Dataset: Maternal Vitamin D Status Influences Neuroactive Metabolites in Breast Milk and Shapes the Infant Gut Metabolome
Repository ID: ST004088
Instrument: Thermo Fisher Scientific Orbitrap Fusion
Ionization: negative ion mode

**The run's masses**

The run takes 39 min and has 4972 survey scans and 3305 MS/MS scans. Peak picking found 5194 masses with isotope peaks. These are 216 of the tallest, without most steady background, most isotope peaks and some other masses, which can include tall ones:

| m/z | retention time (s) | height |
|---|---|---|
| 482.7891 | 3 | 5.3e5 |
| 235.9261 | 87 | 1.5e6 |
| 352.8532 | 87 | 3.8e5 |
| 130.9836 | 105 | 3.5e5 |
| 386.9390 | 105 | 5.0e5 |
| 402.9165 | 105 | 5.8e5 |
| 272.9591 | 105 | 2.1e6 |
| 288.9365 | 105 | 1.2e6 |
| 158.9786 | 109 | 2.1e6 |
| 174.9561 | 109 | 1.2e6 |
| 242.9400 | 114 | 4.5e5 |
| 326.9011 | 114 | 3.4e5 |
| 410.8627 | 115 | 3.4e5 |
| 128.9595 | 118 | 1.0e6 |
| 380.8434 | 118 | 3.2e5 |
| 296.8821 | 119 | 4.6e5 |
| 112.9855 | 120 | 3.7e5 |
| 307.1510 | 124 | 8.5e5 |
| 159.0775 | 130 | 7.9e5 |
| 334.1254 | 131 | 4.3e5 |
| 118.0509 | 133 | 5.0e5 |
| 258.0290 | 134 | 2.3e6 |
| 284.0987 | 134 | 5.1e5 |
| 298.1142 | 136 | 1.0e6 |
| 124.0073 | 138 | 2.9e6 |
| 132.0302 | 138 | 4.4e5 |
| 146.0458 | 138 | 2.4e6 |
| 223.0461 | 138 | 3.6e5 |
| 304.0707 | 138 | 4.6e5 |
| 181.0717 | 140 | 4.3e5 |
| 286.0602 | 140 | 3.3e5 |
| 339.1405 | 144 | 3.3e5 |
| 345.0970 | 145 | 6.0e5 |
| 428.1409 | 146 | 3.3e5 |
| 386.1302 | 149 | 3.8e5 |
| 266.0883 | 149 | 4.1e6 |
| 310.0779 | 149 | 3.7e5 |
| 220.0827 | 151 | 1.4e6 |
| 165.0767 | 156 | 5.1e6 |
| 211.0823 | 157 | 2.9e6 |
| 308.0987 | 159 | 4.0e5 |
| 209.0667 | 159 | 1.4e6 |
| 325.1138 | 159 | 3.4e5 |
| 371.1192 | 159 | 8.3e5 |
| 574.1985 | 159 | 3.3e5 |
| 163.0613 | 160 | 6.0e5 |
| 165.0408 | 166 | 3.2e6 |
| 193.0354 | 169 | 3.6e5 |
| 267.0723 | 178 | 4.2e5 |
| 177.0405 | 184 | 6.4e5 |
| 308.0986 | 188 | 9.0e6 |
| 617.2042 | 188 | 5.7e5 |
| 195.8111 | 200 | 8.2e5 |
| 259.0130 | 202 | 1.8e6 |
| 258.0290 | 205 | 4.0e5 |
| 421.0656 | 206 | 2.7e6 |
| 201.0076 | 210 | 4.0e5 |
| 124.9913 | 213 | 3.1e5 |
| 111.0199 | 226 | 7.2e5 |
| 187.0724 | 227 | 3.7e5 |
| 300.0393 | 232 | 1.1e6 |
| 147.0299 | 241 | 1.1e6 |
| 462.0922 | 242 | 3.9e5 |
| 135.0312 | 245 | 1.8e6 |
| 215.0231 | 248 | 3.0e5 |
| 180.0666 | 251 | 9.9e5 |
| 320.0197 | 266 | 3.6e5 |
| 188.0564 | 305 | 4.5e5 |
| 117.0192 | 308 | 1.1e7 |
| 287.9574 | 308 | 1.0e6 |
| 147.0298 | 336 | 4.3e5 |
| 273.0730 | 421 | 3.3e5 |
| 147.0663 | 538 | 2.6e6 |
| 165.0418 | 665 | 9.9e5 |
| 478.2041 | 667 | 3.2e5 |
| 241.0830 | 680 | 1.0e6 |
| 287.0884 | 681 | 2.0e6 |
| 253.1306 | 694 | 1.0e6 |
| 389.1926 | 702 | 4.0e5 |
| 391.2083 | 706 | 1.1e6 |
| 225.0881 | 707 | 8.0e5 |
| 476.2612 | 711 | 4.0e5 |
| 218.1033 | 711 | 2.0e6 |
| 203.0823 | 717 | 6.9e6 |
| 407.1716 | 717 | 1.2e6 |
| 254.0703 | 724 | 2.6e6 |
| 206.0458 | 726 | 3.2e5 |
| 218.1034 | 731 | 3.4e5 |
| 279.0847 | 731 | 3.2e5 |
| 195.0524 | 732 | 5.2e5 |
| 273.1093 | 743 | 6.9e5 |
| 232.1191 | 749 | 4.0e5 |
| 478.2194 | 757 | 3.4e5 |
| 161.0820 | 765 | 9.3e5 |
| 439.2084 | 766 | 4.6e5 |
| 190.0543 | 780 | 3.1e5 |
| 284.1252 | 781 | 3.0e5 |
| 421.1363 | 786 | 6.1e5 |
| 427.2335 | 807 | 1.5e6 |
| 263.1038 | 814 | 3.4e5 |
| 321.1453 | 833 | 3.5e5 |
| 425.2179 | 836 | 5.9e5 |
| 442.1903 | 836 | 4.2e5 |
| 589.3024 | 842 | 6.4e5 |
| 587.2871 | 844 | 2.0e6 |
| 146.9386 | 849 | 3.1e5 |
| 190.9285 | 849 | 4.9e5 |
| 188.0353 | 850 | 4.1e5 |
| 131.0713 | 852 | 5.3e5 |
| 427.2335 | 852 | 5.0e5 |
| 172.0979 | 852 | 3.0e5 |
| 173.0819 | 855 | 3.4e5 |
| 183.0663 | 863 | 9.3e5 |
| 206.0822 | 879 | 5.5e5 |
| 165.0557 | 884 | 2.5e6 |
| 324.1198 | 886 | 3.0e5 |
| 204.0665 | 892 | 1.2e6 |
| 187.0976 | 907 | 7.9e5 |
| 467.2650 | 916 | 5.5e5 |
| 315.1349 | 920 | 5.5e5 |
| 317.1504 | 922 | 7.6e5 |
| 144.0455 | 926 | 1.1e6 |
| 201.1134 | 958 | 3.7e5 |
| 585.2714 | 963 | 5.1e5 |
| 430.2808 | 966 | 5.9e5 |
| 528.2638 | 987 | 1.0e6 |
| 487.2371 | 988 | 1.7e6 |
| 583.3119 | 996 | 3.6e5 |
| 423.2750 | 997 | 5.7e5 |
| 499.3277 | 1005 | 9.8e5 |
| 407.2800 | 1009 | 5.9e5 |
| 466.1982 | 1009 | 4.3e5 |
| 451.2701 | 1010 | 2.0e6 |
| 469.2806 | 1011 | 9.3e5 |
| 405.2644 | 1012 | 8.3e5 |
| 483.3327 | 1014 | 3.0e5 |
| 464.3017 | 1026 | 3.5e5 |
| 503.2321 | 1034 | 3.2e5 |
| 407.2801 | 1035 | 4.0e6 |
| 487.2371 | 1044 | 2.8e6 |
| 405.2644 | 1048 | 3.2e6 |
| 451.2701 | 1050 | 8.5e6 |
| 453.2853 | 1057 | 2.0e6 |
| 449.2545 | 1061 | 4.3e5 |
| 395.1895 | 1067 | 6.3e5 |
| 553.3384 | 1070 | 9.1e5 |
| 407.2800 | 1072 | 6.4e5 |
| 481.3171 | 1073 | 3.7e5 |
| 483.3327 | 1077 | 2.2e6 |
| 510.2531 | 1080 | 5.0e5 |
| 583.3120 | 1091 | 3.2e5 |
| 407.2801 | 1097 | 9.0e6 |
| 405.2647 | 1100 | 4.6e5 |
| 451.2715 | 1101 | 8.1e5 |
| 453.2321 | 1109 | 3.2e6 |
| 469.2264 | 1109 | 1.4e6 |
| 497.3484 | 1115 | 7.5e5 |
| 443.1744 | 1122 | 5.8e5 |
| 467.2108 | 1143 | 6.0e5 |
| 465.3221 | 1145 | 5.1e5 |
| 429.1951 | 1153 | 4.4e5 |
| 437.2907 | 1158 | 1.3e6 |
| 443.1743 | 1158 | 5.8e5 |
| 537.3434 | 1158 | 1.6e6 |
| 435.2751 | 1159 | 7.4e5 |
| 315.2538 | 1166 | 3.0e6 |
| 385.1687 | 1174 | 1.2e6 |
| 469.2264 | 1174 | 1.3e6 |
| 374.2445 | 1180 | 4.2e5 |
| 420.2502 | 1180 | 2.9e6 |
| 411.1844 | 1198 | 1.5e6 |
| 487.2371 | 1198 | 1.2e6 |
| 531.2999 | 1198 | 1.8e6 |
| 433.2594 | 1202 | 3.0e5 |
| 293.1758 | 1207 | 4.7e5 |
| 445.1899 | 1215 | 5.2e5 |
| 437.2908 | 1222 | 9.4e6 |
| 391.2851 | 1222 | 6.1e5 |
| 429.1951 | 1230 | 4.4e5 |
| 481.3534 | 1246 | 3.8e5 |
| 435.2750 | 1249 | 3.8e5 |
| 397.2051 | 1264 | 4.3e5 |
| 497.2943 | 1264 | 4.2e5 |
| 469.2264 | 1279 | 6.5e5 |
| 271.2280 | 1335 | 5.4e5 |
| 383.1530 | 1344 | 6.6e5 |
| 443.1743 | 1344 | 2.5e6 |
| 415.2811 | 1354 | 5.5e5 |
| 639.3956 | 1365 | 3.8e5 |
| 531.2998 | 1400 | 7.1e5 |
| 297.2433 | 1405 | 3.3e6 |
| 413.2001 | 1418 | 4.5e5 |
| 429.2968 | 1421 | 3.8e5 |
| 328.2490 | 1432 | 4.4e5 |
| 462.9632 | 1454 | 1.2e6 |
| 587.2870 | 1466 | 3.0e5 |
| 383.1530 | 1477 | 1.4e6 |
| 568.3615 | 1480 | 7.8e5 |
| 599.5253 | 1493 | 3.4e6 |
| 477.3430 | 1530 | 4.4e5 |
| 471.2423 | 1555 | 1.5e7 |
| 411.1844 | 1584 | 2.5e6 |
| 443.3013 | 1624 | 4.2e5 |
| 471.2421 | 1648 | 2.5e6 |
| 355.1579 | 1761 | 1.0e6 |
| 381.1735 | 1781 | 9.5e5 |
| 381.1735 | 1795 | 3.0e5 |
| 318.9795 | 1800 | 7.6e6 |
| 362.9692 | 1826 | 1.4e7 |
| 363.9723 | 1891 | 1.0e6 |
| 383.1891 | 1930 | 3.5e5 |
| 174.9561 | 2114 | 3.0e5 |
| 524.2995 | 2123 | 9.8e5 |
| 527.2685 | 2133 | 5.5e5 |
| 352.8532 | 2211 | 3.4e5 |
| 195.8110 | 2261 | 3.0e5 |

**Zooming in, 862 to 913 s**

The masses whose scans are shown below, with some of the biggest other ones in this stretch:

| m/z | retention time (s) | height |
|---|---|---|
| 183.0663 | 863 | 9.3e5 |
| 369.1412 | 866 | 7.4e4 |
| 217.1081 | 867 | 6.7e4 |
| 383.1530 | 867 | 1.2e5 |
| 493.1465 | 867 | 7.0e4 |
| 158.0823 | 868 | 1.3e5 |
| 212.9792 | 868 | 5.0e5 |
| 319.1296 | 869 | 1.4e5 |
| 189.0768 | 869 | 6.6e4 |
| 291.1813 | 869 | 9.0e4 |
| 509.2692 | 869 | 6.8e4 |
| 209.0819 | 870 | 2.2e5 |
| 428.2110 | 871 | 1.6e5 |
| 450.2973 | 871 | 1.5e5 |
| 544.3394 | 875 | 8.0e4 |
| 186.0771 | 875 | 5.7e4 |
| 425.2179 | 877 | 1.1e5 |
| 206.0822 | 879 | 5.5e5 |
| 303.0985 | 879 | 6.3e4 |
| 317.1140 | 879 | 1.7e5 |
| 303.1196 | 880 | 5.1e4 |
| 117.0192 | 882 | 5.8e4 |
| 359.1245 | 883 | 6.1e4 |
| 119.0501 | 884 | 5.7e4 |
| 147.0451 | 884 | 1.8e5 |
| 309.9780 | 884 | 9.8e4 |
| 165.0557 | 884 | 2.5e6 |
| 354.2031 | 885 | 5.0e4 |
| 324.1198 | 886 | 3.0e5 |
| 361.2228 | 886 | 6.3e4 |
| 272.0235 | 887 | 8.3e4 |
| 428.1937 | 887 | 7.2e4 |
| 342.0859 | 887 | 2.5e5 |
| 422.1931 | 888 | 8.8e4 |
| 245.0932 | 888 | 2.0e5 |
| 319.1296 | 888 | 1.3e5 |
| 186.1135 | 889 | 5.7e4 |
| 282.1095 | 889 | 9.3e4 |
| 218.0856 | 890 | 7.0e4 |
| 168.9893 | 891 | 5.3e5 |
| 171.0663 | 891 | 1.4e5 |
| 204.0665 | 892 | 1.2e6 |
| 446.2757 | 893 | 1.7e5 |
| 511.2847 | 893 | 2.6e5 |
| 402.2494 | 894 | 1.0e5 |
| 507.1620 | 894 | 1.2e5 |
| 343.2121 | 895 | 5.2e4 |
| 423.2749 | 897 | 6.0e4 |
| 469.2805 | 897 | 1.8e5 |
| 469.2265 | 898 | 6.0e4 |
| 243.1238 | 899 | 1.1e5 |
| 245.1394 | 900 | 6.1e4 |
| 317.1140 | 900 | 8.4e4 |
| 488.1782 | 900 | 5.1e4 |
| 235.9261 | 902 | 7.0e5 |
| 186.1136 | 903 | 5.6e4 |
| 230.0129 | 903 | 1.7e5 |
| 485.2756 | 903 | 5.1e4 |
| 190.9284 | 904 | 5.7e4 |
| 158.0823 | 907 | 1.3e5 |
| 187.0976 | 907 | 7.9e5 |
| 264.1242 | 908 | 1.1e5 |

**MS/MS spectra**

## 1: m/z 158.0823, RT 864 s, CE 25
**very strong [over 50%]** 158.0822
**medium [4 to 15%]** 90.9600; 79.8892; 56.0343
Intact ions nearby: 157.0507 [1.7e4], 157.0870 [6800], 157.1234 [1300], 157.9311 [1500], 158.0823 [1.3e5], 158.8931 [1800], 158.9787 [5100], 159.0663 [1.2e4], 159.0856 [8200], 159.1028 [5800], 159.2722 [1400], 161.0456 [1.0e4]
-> Best ion formula, uncertain: C7H12NO3-.

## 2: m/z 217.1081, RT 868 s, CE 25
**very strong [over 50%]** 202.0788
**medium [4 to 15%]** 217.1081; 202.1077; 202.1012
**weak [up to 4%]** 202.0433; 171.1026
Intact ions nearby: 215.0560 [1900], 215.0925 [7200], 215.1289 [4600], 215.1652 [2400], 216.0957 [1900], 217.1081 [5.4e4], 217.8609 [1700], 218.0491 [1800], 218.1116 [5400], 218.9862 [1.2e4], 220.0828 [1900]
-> The ion is C10H17O5-. Some main peaks are unassigned, so the spectrum may be mixed.

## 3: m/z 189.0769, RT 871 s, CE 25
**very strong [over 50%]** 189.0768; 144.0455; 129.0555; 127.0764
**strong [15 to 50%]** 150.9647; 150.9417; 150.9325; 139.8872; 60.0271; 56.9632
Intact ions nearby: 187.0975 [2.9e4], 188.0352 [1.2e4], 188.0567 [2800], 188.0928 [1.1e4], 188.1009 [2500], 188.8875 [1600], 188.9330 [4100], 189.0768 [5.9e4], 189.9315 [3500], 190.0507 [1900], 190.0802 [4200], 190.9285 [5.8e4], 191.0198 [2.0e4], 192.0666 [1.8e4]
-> The ion is C8H13O5-. Some main peaks are unassigned, so the spectrum may be mixed.

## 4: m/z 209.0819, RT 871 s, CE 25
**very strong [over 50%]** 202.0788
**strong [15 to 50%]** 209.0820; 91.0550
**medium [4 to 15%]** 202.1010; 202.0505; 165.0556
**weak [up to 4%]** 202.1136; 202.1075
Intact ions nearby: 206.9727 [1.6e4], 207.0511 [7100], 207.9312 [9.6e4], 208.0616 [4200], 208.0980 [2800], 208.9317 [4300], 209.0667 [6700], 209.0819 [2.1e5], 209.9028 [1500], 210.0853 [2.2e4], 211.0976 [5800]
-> Best ion formula, uncertain: C11H13O4-. Some main peaks are unassigned, so the spectrum may be mixed.

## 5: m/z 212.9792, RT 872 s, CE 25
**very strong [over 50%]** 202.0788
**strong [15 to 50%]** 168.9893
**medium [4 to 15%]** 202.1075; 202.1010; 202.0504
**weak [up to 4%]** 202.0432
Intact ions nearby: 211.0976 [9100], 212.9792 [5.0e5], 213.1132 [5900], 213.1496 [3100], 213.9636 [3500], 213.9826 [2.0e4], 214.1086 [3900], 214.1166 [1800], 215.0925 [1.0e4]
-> The ion is C4F7O2-. Some main peaks are unassigned, so the spectrum may be mixed.

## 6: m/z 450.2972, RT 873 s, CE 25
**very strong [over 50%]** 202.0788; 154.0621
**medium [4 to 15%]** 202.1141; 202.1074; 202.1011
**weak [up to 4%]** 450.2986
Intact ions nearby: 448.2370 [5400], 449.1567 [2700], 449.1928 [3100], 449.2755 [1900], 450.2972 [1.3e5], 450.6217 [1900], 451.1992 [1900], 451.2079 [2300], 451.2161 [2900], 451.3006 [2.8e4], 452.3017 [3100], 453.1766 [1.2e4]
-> Formula candidates: C24H40N3O5- 0.79. Top candidate: [M-H]- of C24H41N3O5.

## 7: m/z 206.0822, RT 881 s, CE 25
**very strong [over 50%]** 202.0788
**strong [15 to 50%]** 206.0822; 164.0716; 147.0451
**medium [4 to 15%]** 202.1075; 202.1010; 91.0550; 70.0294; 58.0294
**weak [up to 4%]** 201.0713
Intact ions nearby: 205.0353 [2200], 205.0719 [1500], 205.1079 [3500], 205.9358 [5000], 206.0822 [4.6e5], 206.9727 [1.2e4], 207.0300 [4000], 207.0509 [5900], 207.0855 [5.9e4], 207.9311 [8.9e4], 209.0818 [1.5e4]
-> The ion is C11H12NO3-. Some main peaks are unassigned, so the spectrum may be mixed.

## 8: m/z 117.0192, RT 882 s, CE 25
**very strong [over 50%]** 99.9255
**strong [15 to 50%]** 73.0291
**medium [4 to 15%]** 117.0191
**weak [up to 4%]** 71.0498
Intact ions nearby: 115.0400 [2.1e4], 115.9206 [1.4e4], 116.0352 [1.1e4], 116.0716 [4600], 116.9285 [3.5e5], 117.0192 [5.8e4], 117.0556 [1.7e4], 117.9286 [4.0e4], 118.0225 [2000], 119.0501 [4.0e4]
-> C4H5O4-; most likely C4H6O4 as [M-H]-. No structure assigned. The spectrum may be mixed.

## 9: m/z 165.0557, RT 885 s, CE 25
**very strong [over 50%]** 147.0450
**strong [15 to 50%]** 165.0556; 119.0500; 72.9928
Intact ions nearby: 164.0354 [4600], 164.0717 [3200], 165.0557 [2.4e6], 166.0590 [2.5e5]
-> The ion is C9H9O3-. (p = 1.00).
Peak formulas, by exact mass: 165.0556: C9H9O3- precursor; 147.0450: C9H7O2- (H2O lost); 119.0500: C8H7O- (CH2O2 lost); 72.9928: C2HO3- (C7H8 lost)

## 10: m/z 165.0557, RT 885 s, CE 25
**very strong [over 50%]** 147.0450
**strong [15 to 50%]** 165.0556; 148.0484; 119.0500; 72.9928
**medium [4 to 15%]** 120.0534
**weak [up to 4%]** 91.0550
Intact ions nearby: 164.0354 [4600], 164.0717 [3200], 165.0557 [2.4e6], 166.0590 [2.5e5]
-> Neutral formula C9H10O3 ([M-H]-); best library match 3-phenyllactic acid, SMILES c1cccc(CC(O)C(=O)O)c1.
Peak formulas, by exact mass: 165.0556: C9H9O3- precursor; 147.0450: C9H7O2- (H2O lost); 119.0500: C8H7O- (CH2O2 lost); 91.0550: C7H7- (*Cc1ccccc1); 72.9928: C2HO3- (C7H8 lost)

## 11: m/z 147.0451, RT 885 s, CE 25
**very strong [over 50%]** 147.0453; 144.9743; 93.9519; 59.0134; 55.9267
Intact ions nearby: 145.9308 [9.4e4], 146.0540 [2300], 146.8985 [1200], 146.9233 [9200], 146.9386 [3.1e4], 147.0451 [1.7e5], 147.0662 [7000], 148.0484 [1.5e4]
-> Comes out with scan 10, which has this ion among its fragments, so it may be a piece formed before the scan. From this scan alone: Best ion formula, uncertain: C9H7O2-.

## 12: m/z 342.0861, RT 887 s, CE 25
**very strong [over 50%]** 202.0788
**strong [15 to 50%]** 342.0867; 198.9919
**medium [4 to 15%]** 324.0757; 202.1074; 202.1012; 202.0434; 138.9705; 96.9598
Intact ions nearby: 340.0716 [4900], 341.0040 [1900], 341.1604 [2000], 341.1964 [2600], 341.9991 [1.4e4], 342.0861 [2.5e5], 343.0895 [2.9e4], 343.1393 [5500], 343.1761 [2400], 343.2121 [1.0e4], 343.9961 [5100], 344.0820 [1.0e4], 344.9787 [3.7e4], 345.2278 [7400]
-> Formula candidates: C13H17N3O6P- 0.63. Top candidate: [M-H]- of C13H18N3O6P.

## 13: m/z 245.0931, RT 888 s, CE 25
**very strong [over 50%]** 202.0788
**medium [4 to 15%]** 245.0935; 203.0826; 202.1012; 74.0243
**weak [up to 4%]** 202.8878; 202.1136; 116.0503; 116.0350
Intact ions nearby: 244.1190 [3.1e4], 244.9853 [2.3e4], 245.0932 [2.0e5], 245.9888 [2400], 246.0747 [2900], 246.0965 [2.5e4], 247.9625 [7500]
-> C13H13N2O3-; most likely C13H14N2O3 as [M-H]-. No structure assigned. Some main peaks are unassigned, so the spectrum may be mixed.

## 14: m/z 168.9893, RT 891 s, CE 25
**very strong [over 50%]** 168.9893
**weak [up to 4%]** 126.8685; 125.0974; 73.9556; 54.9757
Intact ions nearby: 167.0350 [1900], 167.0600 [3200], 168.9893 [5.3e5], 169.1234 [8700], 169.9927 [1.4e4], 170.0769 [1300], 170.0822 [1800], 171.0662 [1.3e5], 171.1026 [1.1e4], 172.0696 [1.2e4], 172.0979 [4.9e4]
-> Likely inorganic or metal-containing ion. (p = 0.65)

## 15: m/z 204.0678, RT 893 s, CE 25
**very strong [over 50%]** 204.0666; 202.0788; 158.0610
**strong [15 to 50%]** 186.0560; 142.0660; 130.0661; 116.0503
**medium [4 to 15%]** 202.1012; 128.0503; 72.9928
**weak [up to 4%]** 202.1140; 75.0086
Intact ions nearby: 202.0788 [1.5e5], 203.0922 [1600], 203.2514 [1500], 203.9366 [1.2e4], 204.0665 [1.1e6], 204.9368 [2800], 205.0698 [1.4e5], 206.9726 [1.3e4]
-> The ion is C11H10NO3-. (p = 0.92).
Peak formulas, by exact mass: 204.0666: C11H10NO3- precursor; 186.0560: C11H8NO2- (H2O lost); 158.0610: C10H8NO- (CH2O2 lost); 142.0660: C10H8N- (CH2O3 lost); 130.0661: C9H8N- (C2H2O3 lost); 128.0503: C9H6N- (C2H4O3 lost); 116.0503: C8H6N- (C3H4O3 lost); 72.9928: C2HO3-

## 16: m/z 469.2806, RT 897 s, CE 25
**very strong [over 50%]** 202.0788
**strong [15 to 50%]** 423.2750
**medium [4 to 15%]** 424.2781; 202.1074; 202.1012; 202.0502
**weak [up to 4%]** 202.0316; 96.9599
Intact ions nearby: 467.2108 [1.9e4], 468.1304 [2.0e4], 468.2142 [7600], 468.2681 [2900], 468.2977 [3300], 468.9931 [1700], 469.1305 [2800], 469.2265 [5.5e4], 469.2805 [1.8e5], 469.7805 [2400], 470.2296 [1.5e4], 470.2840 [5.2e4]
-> The ion is C25H41O8-. (p = 0.98).
Peak formulas, by exact mass: 423.2750: C24H39O6- (CH2O2 lost)

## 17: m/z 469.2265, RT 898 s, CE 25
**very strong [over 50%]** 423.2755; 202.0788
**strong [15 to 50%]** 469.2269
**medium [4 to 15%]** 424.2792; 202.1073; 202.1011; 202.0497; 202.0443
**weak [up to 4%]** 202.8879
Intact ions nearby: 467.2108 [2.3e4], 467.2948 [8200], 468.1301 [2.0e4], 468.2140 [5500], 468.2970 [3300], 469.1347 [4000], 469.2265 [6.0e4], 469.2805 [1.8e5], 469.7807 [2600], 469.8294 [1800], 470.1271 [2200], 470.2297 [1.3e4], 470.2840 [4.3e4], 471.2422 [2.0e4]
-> Probably not a sample metabolite as such: magnesium adduct ion, MgC18H36N3O8Na-. (p = 0.50) The spectrum may be mixed.

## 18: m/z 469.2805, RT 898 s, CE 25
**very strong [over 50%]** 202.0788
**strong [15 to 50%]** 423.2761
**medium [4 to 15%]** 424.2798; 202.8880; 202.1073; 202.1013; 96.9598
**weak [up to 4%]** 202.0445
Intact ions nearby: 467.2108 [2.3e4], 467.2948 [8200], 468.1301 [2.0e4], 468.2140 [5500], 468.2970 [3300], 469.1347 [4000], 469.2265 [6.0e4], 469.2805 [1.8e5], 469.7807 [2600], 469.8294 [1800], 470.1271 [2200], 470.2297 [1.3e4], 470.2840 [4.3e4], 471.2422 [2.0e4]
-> The ion is C25H41O8-. (p = 0.98)

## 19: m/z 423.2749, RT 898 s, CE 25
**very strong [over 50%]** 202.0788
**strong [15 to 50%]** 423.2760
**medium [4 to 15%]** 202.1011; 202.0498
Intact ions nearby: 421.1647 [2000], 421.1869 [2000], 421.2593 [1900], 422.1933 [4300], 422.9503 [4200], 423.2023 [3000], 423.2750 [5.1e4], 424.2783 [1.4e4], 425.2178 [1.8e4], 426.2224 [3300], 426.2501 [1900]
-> Elutes with scan 16, which has this ion among its fragments, so it may be a piece formed before the scan. Without that clue: C24H39O6-; most likely C24H40O6 as [M-H]-. No structure assigned. Another ion of the same compound would help confirm this. (p = 0.73)

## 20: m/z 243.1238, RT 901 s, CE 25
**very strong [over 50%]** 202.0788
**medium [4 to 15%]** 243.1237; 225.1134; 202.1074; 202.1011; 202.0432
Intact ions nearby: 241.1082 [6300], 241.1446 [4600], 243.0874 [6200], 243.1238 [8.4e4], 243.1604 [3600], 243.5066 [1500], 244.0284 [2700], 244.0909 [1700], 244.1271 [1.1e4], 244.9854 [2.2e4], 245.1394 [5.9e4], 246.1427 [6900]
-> Best ion formula, uncertain: C12H19O5-. Some main peaks are unassigned, so the spectrum may be mixed.

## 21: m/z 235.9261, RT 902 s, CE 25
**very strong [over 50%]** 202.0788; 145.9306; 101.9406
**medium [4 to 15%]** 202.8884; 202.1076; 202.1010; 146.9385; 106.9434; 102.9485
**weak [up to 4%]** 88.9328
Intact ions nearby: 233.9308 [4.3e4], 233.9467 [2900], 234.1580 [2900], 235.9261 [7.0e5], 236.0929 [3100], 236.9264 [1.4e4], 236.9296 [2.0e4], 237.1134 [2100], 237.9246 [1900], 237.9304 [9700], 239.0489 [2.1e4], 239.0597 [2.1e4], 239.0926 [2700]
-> Likely inorganic or metal-containing ion. (p = 0.80)

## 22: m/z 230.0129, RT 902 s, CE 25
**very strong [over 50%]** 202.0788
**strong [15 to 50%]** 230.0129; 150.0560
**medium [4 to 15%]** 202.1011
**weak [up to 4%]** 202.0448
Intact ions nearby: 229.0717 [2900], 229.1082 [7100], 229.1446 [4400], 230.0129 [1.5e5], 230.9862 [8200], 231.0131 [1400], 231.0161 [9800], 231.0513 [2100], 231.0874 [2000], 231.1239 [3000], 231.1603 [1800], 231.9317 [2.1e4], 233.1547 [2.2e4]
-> The ion is C8H8NO5S-. Some main peaks are unassigned, so the spectrum may be mixed.

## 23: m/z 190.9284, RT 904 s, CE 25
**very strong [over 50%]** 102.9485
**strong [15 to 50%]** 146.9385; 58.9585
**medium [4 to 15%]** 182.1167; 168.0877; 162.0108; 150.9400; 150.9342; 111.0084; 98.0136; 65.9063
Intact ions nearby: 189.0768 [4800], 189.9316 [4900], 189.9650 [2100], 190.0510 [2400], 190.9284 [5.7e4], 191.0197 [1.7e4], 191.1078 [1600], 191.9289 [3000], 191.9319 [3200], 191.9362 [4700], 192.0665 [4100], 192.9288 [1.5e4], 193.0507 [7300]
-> Likely inorganic or metal-containing ion. (p = 0.80)

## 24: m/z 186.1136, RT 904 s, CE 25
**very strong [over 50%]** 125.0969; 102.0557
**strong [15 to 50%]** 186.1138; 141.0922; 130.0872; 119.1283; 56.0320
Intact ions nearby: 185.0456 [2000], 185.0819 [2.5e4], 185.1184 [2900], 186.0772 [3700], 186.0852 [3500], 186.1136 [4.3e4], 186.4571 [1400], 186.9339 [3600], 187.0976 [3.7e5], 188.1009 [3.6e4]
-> C9H16NO3-; most likely C9H17NO3 as [M-H]-. No structure assigned. (p = 0.77).
Peak formulas, by exact mass: 186.1138: C9H16NO3- precursor; 141.0922: C8H13O2- (CH3NO lost); 130.0872: C6H12NO2- (C3H4O lost); 125.0969: C8H13O- (CH3NO2 lost); 102.0557: C4H8NO2- (C5H8O lost)

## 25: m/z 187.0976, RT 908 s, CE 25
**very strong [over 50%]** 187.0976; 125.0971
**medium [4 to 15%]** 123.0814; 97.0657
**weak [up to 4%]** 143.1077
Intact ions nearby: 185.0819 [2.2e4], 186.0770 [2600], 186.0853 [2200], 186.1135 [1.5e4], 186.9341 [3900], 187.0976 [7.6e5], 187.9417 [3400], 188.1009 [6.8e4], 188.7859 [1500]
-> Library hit: Azelaic acid; C9H16O4; [M-H]-; O=C(O)CCCCCCCC(=O)O. Lipid shorthand: FA 9:1;O2.
Peak formulas, by exact mass: 187.0976: C9H15O4- precursor; 143.1077: C8H15O2- (CO2 lost); 125.0971: C8H13O- (CH2O3 lost); 123.0814: C8H11O- (CH2O2 + H2O lost); 97.0657: C6H9O- (C3H6O3 lost)

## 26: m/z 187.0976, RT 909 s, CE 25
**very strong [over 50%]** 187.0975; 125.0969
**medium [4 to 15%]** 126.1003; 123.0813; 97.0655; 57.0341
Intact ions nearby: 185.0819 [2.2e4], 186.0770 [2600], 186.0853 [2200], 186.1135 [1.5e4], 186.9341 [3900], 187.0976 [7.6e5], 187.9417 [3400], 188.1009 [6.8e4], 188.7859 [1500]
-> [M-H]- of Azelaic acid (C9H16O4); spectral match. O=C(O)CCCCCCCC(=O)O In shorthand, FA 9:1;O2.
Peak formulas, by exact mass: 187.0975: C9H15O4- precursor; 125.0969: C8H13O- (CH2O3 lost); 123.0813: C8H11O- (CH2O2 + H2O lost); 97.0655: C6H9O- (C3H6O3 lost); 57.0341: C3H5O-

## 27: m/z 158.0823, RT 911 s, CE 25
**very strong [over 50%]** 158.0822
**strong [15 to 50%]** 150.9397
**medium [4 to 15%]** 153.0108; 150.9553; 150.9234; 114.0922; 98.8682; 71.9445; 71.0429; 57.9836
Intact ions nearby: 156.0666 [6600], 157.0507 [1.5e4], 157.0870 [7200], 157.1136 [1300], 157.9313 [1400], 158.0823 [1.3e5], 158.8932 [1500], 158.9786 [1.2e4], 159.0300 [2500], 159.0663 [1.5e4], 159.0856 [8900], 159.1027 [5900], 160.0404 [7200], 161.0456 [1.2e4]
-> Best ion formula, uncertain: C7H12NO3-.

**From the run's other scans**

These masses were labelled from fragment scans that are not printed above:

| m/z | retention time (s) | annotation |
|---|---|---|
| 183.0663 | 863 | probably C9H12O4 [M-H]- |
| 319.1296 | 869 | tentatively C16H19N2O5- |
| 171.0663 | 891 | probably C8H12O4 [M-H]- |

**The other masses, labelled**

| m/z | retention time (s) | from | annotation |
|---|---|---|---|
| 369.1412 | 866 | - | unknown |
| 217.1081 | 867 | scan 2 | probably C10H17O5- (the spectrum may be mixed) |
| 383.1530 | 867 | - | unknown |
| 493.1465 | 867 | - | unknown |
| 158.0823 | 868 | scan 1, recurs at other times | tentatively C7H12NO3- (perhaps background, or a peak's tail) |
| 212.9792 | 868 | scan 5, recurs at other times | probably C4F7O2- (the spectrum may be mixed) (perhaps background, or a peak's tail) |
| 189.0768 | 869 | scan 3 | probably C8H13O5- (the spectrum may be mixed) |
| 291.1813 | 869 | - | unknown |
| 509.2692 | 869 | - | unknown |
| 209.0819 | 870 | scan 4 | tentatively C11H13O4- (the spectrum may be mixed) |
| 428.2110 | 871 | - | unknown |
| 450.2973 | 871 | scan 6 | unknown |
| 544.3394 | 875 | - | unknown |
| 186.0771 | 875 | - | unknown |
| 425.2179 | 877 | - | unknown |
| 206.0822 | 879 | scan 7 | probably C11H12NO3- (the spectrum may be mixed) |
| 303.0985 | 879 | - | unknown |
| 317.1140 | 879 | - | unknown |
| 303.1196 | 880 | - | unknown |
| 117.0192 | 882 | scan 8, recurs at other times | probably C4H6O4 [M-H]- (the spectrum may be mixed) (perhaps background, or a peak's tail) |
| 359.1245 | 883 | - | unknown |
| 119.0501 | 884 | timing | probably an in-source fragment of the molecule that gives 165.0557 (putatively 3-phenyllactic acid) |
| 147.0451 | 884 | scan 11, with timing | C9H7O2-, probably an in-source fragment of the molecule that gives 165.0557 (putatively 3-phenyllactic acid) |
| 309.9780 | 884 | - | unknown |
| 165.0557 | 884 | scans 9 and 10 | putatively 3-phenyllactic acid, C9H10O3 [M-H]- |
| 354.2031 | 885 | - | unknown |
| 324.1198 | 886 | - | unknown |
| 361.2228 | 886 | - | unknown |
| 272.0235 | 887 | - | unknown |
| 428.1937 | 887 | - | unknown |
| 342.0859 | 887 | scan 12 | unknown |
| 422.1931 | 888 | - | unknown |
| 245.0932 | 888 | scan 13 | probably C13H14N2O3 [M-H]- (the spectrum may be mixed) |
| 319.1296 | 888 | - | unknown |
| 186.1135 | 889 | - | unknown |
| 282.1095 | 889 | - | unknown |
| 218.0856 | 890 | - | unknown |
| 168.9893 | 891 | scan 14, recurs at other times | probably an inorganic or metal-containing ion (perhaps background, or a peak's tail) |
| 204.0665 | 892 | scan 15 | C11H10NO3- |
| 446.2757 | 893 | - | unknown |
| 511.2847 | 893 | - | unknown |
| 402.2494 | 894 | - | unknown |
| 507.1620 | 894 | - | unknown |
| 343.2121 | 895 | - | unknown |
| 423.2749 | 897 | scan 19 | probably C24H40O6 [M-H]- |
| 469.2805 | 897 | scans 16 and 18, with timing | probably [M+HCOO]- of the molecule that gives 423.2749 (C24H40O6) |
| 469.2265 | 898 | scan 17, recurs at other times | probably a magnesium adduct ion (perhaps background, or a peak's tail) |
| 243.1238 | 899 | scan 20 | tentatively C12H19O5- (the spectrum may be mixed) |
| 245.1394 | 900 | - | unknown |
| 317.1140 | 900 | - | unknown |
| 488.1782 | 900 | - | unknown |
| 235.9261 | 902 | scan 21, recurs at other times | probably an inorganic or metal-containing ion (perhaps background, or a peak's tail) |
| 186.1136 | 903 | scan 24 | probably C9H17NO3 [M-H]- |
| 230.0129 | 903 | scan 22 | probably C8H8NO5S- (the spectrum may be mixed) |
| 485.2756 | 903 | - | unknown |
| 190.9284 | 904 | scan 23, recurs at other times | probably an inorganic or metal-containing ion (perhaps background, or a peak's tail) |
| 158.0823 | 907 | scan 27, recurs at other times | tentatively C7H12NO3- (perhaps background, or a peak's tail) |
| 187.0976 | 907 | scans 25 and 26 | putatively Azelaic acid, C9H16O4 [M-H]- |
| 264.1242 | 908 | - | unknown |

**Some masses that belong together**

- At 884 s, 3 masses probably come from one molecule, putatively 3-phenyllactic acid (C9H10O3): 165.0557 [M-H]-, 119.0501 fragment and 147.0451 fragment.
- At 897 s, 2 masses probably come from one molecule, C24H40O6: 423.2749 [M-H]- and 469.2805 [M+HCOO]-.